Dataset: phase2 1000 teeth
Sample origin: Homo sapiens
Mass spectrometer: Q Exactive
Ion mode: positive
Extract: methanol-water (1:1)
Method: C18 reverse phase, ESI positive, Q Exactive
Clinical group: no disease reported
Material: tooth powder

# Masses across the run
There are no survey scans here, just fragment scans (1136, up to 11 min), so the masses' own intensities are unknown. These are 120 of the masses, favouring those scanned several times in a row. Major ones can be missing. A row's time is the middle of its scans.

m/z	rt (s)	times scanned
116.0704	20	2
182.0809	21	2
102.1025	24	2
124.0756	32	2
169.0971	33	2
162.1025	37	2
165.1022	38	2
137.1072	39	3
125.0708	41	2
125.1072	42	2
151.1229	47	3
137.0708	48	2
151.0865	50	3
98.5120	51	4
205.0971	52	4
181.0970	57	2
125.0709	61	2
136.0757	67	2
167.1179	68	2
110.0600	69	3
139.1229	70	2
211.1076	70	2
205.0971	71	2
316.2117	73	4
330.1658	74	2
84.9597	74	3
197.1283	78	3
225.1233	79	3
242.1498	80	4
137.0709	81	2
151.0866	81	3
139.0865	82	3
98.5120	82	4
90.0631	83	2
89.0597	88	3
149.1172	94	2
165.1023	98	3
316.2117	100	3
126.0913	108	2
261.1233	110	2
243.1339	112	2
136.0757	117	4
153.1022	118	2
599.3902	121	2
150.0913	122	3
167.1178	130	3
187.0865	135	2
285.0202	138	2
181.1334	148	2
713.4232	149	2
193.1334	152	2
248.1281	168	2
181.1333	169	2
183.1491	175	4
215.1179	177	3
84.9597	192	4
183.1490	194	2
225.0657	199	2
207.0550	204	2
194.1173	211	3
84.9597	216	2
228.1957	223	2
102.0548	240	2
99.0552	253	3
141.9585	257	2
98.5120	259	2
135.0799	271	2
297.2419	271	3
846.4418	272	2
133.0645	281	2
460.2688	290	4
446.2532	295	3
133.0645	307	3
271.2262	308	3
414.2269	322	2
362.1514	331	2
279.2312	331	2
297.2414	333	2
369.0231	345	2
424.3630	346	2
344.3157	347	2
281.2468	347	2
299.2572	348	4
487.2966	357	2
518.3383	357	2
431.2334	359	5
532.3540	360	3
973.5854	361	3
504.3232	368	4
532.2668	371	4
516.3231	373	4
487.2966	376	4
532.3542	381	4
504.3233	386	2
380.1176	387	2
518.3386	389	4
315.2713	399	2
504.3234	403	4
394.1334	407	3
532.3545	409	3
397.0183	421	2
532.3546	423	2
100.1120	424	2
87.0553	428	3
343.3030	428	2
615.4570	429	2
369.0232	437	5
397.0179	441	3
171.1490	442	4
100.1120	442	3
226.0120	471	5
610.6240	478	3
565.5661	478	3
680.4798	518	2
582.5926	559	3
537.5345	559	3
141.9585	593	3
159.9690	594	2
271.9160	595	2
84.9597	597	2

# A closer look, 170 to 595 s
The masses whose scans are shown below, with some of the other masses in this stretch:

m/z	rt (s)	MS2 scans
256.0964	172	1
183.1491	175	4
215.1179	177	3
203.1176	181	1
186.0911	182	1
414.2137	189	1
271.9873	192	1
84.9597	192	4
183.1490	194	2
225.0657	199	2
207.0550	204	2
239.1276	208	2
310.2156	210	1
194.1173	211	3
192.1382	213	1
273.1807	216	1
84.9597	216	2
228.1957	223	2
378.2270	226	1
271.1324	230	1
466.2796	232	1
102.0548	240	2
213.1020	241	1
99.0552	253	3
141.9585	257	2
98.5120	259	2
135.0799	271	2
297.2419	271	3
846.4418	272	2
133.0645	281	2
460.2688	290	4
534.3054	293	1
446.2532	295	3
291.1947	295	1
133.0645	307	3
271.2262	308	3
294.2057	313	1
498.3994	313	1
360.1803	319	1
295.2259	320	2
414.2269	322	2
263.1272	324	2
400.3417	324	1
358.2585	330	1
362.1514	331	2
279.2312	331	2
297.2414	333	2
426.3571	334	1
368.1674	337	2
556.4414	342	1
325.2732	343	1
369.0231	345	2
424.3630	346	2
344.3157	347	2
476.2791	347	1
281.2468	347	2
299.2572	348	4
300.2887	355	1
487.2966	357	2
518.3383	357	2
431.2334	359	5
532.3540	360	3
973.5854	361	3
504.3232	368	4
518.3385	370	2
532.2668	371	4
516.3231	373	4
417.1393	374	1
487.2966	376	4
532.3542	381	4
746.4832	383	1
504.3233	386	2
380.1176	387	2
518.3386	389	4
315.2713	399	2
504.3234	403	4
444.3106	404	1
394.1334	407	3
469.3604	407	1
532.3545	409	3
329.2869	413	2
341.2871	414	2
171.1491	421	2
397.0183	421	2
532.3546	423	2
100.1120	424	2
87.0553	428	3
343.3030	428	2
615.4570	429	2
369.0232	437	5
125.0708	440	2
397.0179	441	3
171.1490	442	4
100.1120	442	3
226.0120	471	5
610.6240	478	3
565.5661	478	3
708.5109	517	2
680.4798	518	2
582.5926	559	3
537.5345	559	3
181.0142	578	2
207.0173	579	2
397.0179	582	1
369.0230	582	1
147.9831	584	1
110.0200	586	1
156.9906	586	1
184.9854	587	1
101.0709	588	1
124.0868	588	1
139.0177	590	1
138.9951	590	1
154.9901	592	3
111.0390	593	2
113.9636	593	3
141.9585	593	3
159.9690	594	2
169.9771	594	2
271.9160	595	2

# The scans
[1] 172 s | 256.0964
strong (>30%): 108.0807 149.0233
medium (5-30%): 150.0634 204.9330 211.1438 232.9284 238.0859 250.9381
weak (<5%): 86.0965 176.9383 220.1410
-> C15H14NO3+; most likely C15H13NO3 as [M+H]+. No structure assigned. Likely class: Benzene and substituted derivatives.
Chance of each structure for C15H13NO3 [M+H]+:
  9% N-m-Tolylphthalamic acid, Cc1cccc(NC(=O)c2ccccc2C(=O)O)c1
  5% 2-[(4-methylphenyl)carbamoyl]benzoic acid, Cc1ccc(NC(=O)c2ccccc2C(=O)O)cc1
  86% not listed

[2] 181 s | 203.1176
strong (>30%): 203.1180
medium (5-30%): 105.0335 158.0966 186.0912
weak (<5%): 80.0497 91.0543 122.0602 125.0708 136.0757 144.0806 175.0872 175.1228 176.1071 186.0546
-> Ion formula C12H15N2O+; adduct and structure open.

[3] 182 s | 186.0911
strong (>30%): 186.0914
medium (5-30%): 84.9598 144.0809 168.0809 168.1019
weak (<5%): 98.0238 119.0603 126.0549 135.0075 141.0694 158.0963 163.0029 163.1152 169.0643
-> Ion formula C12H12NO+; adduct and structure open.

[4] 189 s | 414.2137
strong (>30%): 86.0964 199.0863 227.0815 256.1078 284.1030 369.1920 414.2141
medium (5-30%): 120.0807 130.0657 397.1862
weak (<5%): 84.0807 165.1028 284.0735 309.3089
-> Ion formula C21H28N5O4+; adduct and structure open. Likely class: Carboxylic acids and derivatives.

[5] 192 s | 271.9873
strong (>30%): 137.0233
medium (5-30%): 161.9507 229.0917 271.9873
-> Ion formula C11H8Cl2NO3+; adduct and structure open. Likely class: Organooxygen compounds.

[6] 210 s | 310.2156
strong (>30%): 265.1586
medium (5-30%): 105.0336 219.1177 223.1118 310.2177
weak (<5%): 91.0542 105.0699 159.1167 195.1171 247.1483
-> Neutral losses: C2H7N (dimethylamine or ethylamine) to 265.1586. [M+H]+ of Methadone (C21H27NO); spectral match. CN(C)C(C)CC(C(=O)CC)(c1ccccc1)c1ccccc1. (Benzene and substituted derivatives)

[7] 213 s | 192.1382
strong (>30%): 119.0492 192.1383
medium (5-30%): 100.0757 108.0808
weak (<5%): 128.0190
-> [M+H]+ of C12H17NO: DEET, CCN(CC)C(=O)c1cccc(C)c1. Likely class: Benzene and substituted derivatives.
Chance of each structure for C12H17NO [M+H]+:
  91% DEET, CCN(CC)C(=O)c1cccc(C)c1
  9% not listed

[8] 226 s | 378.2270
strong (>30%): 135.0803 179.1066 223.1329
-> Ion formula C21H32NO5+; adduct and structure open. Likely class: Benzene and substituted derivatives.

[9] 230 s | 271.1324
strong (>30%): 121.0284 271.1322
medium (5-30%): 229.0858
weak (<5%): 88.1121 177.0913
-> Ion formula C17H19O3+; adduct and structure open. Likely class: Benzene and substituted derivatives.

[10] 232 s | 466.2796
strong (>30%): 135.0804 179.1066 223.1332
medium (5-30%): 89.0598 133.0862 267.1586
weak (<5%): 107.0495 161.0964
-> Assigned ions: 223.1332 C13H19O3+, 135.0804 C9H11O+. C25H40NO7+; most likely C25H36O7 as [M+NH4]+. No structure assigned. Likely class: Benzene and substituted derivatives.
Chance of each structure for C25H36O7 [M+NH4]+:
  21% CC(C)(c1ccc(OCCOCCO)cc1)c1ccc(OCCOCCOCCO)cc1 (in silico)
  79% not listed

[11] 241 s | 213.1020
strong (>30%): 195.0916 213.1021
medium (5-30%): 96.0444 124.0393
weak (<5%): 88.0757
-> C13H13N2O+; most likely C13H12N2O as [M+H]+. No structure assigned.

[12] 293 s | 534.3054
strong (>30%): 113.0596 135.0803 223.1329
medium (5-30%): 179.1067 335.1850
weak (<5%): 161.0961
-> Tentative composition C29H44NO8+. Likely class: Benzene and substituted derivatives.

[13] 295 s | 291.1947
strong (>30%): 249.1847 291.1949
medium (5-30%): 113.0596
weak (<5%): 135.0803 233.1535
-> Ion formula C18H27O3+; adduct and structure open.

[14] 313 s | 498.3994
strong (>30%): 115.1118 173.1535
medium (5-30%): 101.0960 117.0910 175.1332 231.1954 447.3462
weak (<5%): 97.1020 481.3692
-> Peaks explained: 231.1954 C13H27O3+, 175.1332 C9H19O3+, 173.1535 C10H21O2+, 117.0910 C6H13O2+, 115.1118 C7H15O+, 101.0960 C6H13O+. C25H56NO8+; most likely C25H52O8 as [M+NH4]+. No structure assigned. Likely class: Organooxygen compounds.

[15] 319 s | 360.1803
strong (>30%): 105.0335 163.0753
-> Ion formula C20H26NO5+; adduct and structure open. Likely class: Benzene and substituted derivatives.

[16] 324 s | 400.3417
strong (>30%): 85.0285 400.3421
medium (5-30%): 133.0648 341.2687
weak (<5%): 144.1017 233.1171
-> Ion formula C23H46NO4+; adduct and structure open. Likely class: Fatty Acyls.

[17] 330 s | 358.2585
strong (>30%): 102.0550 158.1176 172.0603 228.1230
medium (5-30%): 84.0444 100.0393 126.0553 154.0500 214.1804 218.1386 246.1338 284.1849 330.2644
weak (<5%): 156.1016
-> C19H36NO5+; most likely C19H35NO5 as [M+H]+. No structure assigned. Likely class: Carboxylic acids and derivatives.

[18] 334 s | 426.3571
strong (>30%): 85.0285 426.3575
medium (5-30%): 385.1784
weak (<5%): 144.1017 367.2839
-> Ion formula C25H48NO4+; adduct and structure open. Likely class: Fatty Acyls.

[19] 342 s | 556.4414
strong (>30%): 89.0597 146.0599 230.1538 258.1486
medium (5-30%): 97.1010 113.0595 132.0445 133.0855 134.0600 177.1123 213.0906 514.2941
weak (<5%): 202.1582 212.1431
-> Ion formula C28H62NO9+; adduct and structure open. Likely class: Organooxygen compounds.

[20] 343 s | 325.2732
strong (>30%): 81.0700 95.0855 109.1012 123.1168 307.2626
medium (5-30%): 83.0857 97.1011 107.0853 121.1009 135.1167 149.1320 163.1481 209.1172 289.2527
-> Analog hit: FA 20:2 | [M+H]+ | delta +15.9949 | +O. (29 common, 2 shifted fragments) Formula C20H36O3, [M+H]+. Likely change: an extra oxygen (hydroxylated or oxidized form). The formula is firmer than the structure.

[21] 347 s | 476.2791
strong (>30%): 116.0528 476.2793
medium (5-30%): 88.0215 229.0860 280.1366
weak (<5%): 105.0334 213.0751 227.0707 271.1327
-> Tentative composition C30H38NO4+. A better scan would help confirm this.

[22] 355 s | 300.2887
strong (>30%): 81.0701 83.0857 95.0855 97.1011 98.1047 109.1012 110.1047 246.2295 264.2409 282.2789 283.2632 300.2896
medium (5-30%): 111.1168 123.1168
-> Ion formula C18H38NO2+; adduct and structure open.

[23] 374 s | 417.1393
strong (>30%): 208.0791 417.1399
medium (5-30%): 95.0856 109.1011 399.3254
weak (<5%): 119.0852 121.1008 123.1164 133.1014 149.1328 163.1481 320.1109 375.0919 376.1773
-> Candidate ion formulas, none certain: C22H26ClN2O2S+ 0.50; C20H22FN4O3S+ 0.49. Fragments with one fitting formula: 123.1164 C9H15+, 121.1008 C9H13+, 119.0852 C9H11+, 109.1011 C8H13+, 95.0856 C7H11+.

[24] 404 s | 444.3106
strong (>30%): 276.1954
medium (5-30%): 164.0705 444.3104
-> Ion formula C27H42NO4+; adduct and structure open.

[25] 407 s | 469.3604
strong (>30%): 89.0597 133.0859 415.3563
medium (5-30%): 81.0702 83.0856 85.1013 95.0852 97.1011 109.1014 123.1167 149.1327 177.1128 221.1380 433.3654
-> Fragments with one fitting formula: 133.0859 C6H13O3+, 109.1014 C8H13+, 95.0852 C7H11+, 89.0597 C4H9O2+, 81.0702 C6H9+.

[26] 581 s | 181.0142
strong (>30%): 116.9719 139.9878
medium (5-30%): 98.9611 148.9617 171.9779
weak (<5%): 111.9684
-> Reads as inorganic or metal-containing ion.

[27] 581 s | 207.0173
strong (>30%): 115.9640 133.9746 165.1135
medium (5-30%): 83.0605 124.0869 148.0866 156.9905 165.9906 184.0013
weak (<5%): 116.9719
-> Reads as inorganic or metal-containing ion. A better scan would help confirm this.

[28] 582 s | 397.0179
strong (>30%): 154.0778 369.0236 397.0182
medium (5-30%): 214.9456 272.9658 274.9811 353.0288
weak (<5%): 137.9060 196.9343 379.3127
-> Candidate ion formulas, none certain: C19H14BrN2O3+ 0.47. Precursor loses CO to 369.0236, CO2 to 353.0288.

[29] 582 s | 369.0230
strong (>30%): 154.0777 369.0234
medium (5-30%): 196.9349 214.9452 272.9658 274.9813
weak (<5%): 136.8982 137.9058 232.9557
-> Reads as inorganic or metal-containing ion.

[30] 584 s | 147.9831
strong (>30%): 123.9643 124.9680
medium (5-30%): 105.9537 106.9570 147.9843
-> Reads as inorganic or metal-containing ion.

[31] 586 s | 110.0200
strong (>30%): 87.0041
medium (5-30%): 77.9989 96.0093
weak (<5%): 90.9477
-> Reads as inorganic or metal-containing ion. A better scan would help confirm this.

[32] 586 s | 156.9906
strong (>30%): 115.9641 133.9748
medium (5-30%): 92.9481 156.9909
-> Reads as inorganic or metal-containing ion.

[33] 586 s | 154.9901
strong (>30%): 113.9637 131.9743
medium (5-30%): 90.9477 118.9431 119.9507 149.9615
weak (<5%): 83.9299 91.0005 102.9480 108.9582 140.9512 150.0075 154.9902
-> Reads as inorganic or metal-containing ion.

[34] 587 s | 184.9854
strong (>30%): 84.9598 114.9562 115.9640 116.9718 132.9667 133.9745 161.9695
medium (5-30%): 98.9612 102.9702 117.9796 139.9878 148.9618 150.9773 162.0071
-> Reads as inorganic or metal-containing ion.

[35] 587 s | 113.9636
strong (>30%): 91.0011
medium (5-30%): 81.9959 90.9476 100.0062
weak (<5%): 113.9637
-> Reads as inorganic or metal-containing ion. A better scan would help confirm this.

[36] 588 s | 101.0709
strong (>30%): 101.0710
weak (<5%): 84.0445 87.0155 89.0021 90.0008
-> Tentative composition C4H9N2O+.

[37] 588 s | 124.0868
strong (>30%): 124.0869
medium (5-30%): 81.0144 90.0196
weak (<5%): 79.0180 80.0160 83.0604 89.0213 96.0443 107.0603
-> Tentative composition C6H10N3+.

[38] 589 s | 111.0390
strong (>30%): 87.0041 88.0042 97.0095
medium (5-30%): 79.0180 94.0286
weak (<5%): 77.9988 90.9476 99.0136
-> No annotation.

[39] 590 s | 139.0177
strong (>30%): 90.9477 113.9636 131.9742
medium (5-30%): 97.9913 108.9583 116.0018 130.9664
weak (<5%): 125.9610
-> Reads as inorganic or metal-containing ion.

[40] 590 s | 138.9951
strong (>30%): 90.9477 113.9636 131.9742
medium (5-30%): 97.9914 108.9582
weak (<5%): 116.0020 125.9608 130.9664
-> Reads as inorganic or metal-containing ion.

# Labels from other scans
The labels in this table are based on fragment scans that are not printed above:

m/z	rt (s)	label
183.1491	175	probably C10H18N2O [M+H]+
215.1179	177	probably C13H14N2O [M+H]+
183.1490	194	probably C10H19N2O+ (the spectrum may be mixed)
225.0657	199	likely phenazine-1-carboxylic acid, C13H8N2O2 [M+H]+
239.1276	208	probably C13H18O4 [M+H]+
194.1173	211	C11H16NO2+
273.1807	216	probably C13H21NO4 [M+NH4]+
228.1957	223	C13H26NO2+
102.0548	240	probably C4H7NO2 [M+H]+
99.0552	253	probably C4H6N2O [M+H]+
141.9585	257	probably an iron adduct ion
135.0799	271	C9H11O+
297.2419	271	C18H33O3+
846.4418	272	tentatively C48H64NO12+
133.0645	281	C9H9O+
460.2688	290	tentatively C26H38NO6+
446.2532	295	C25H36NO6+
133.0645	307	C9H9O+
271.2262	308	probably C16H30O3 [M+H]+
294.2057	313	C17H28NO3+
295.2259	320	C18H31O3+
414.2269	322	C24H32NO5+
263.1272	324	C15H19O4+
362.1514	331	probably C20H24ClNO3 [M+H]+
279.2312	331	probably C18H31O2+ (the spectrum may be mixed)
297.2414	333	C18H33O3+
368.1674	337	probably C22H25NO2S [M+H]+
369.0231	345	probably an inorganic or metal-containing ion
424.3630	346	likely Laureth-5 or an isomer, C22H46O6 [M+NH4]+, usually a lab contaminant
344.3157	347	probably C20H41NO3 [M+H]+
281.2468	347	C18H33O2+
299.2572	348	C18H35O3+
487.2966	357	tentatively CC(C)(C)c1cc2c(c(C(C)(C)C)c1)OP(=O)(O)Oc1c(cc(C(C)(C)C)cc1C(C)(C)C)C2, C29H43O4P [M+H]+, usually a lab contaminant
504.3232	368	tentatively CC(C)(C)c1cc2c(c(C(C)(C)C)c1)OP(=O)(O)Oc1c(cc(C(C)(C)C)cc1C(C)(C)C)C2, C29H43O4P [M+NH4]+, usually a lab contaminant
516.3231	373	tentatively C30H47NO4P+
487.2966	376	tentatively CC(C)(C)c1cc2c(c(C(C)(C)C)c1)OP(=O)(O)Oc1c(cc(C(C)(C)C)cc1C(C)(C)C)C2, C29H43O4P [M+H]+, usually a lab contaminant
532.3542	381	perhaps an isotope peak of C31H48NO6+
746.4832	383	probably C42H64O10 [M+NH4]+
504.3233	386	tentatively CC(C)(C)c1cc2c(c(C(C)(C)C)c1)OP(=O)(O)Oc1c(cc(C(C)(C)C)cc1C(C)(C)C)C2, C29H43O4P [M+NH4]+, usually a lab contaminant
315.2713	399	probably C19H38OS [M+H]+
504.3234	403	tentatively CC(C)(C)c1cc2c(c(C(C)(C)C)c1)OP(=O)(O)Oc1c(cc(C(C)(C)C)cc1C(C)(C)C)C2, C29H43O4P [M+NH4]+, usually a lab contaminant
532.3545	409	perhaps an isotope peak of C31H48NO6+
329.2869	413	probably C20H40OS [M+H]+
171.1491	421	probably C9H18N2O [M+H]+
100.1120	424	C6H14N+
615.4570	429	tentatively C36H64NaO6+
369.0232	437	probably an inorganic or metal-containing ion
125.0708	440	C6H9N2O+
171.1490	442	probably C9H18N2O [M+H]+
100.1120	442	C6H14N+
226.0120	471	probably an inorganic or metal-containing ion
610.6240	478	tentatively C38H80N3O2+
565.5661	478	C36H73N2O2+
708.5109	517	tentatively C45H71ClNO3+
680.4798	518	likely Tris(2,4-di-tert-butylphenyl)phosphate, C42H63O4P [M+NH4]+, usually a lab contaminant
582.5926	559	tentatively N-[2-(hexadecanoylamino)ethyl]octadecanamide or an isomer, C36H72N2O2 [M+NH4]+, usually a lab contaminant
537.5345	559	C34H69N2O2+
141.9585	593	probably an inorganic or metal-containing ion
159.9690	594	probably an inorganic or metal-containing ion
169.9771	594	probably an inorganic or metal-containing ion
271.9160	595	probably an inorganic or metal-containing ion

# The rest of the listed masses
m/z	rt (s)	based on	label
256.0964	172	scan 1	probably C15H13NO3 [M+H]+
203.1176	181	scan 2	C12H15N2O+
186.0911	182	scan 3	C12H12NO+
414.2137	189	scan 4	C21H28N5O4+
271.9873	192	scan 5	C11H8Cl2NO3+
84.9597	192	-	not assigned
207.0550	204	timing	probably [M+H-H2O]+ of the molecule that gives 225.0657 (likely phenazine-1-carboxylic acid)
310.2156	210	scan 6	putatively Methadone, C21H27NO [M+H]+
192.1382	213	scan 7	DEET, C12H17NO [M+H]+
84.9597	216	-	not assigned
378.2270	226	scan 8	C21H32NO5+
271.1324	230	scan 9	C17H19O3+
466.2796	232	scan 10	probably C25H36O7 [M+NH4]+
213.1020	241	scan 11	probably C13H12N2O [M+H]+
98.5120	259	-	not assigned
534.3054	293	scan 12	tentatively C29H44NO8+
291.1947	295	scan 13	C18H27O3+
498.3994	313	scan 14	probably C25H52O8 [M+NH4]+
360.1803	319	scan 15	C20H26NO5+
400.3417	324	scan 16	C23H46NO4+
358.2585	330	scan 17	probably C19H35NO5 [M+H]+
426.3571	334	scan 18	C25H48NO4+
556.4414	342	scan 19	C28H62NO9+, in a PEG-type series, so probably a contaminant
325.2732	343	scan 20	probably C20H36O3 [M+H]+
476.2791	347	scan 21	tentatively C30H38NO4+
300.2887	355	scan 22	C18H38NO2+
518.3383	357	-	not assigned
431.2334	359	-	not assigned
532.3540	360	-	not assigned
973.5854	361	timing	probably [2M+H]+ of the molecule that gives 487.2966 (C29H43O4P), usually a lab contaminant
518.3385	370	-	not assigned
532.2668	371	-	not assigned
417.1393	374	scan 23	not assigned
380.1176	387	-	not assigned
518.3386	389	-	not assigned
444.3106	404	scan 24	C27H42NO4+
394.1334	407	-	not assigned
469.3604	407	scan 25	not assigned
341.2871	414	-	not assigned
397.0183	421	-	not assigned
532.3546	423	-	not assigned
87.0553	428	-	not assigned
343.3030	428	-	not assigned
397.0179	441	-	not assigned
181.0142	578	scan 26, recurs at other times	probably an inorganic or metal-containing ion (perhaps background, or a peak's tail)
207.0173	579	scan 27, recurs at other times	probably an inorganic or metal-containing ion (perhaps background, or a peak's tail)
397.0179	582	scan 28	not assigned
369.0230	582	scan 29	probably an inorganic or metal-containing ion
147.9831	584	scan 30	probably an inorganic or metal-containing ion
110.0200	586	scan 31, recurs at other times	probably an inorganic or metal-containing ion (perhaps background, or a peak's tail)
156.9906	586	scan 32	probably an inorganic or metal-containing ion
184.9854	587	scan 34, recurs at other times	probably an inorganic or metal-containing ion (perhaps background, or a peak's tail)
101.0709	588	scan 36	tentatively C4H9N2O+
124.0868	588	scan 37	tentatively C6H10N3+
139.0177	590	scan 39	probably an inorganic or metal-containing ion
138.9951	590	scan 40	probably an inorganic or metal-containing ion
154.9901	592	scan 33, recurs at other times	probably an inorganic or metal-containing ion (perhaps background, or a peak's tail)
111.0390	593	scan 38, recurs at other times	not assigned (perhaps background, or a peak's tail)
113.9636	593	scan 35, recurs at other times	probably an inorganic or metal-containing ion (perhaps background, or a peak's tail)

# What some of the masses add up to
- At 199 s, 2 masses probably come from one molecule, likely phenazine-1-carboxylic acid (C13H8N2O2): 225.0657 [M+H]+ and 207.0550 [M+H-H2O]+.
- At 357 s, 2 masses probably come from one molecule, tentatively CC(C)(C)c1cc2c(c(C(C)(C)C)c1)OP(=O)(O)Oc1c(cc(C(C)(C)C)cc1C(C)(C)C)C2 (C29H43O4P), usually a lab contaminant: 487.2966 [M+H]+ and 973.5854 [2M+H]+.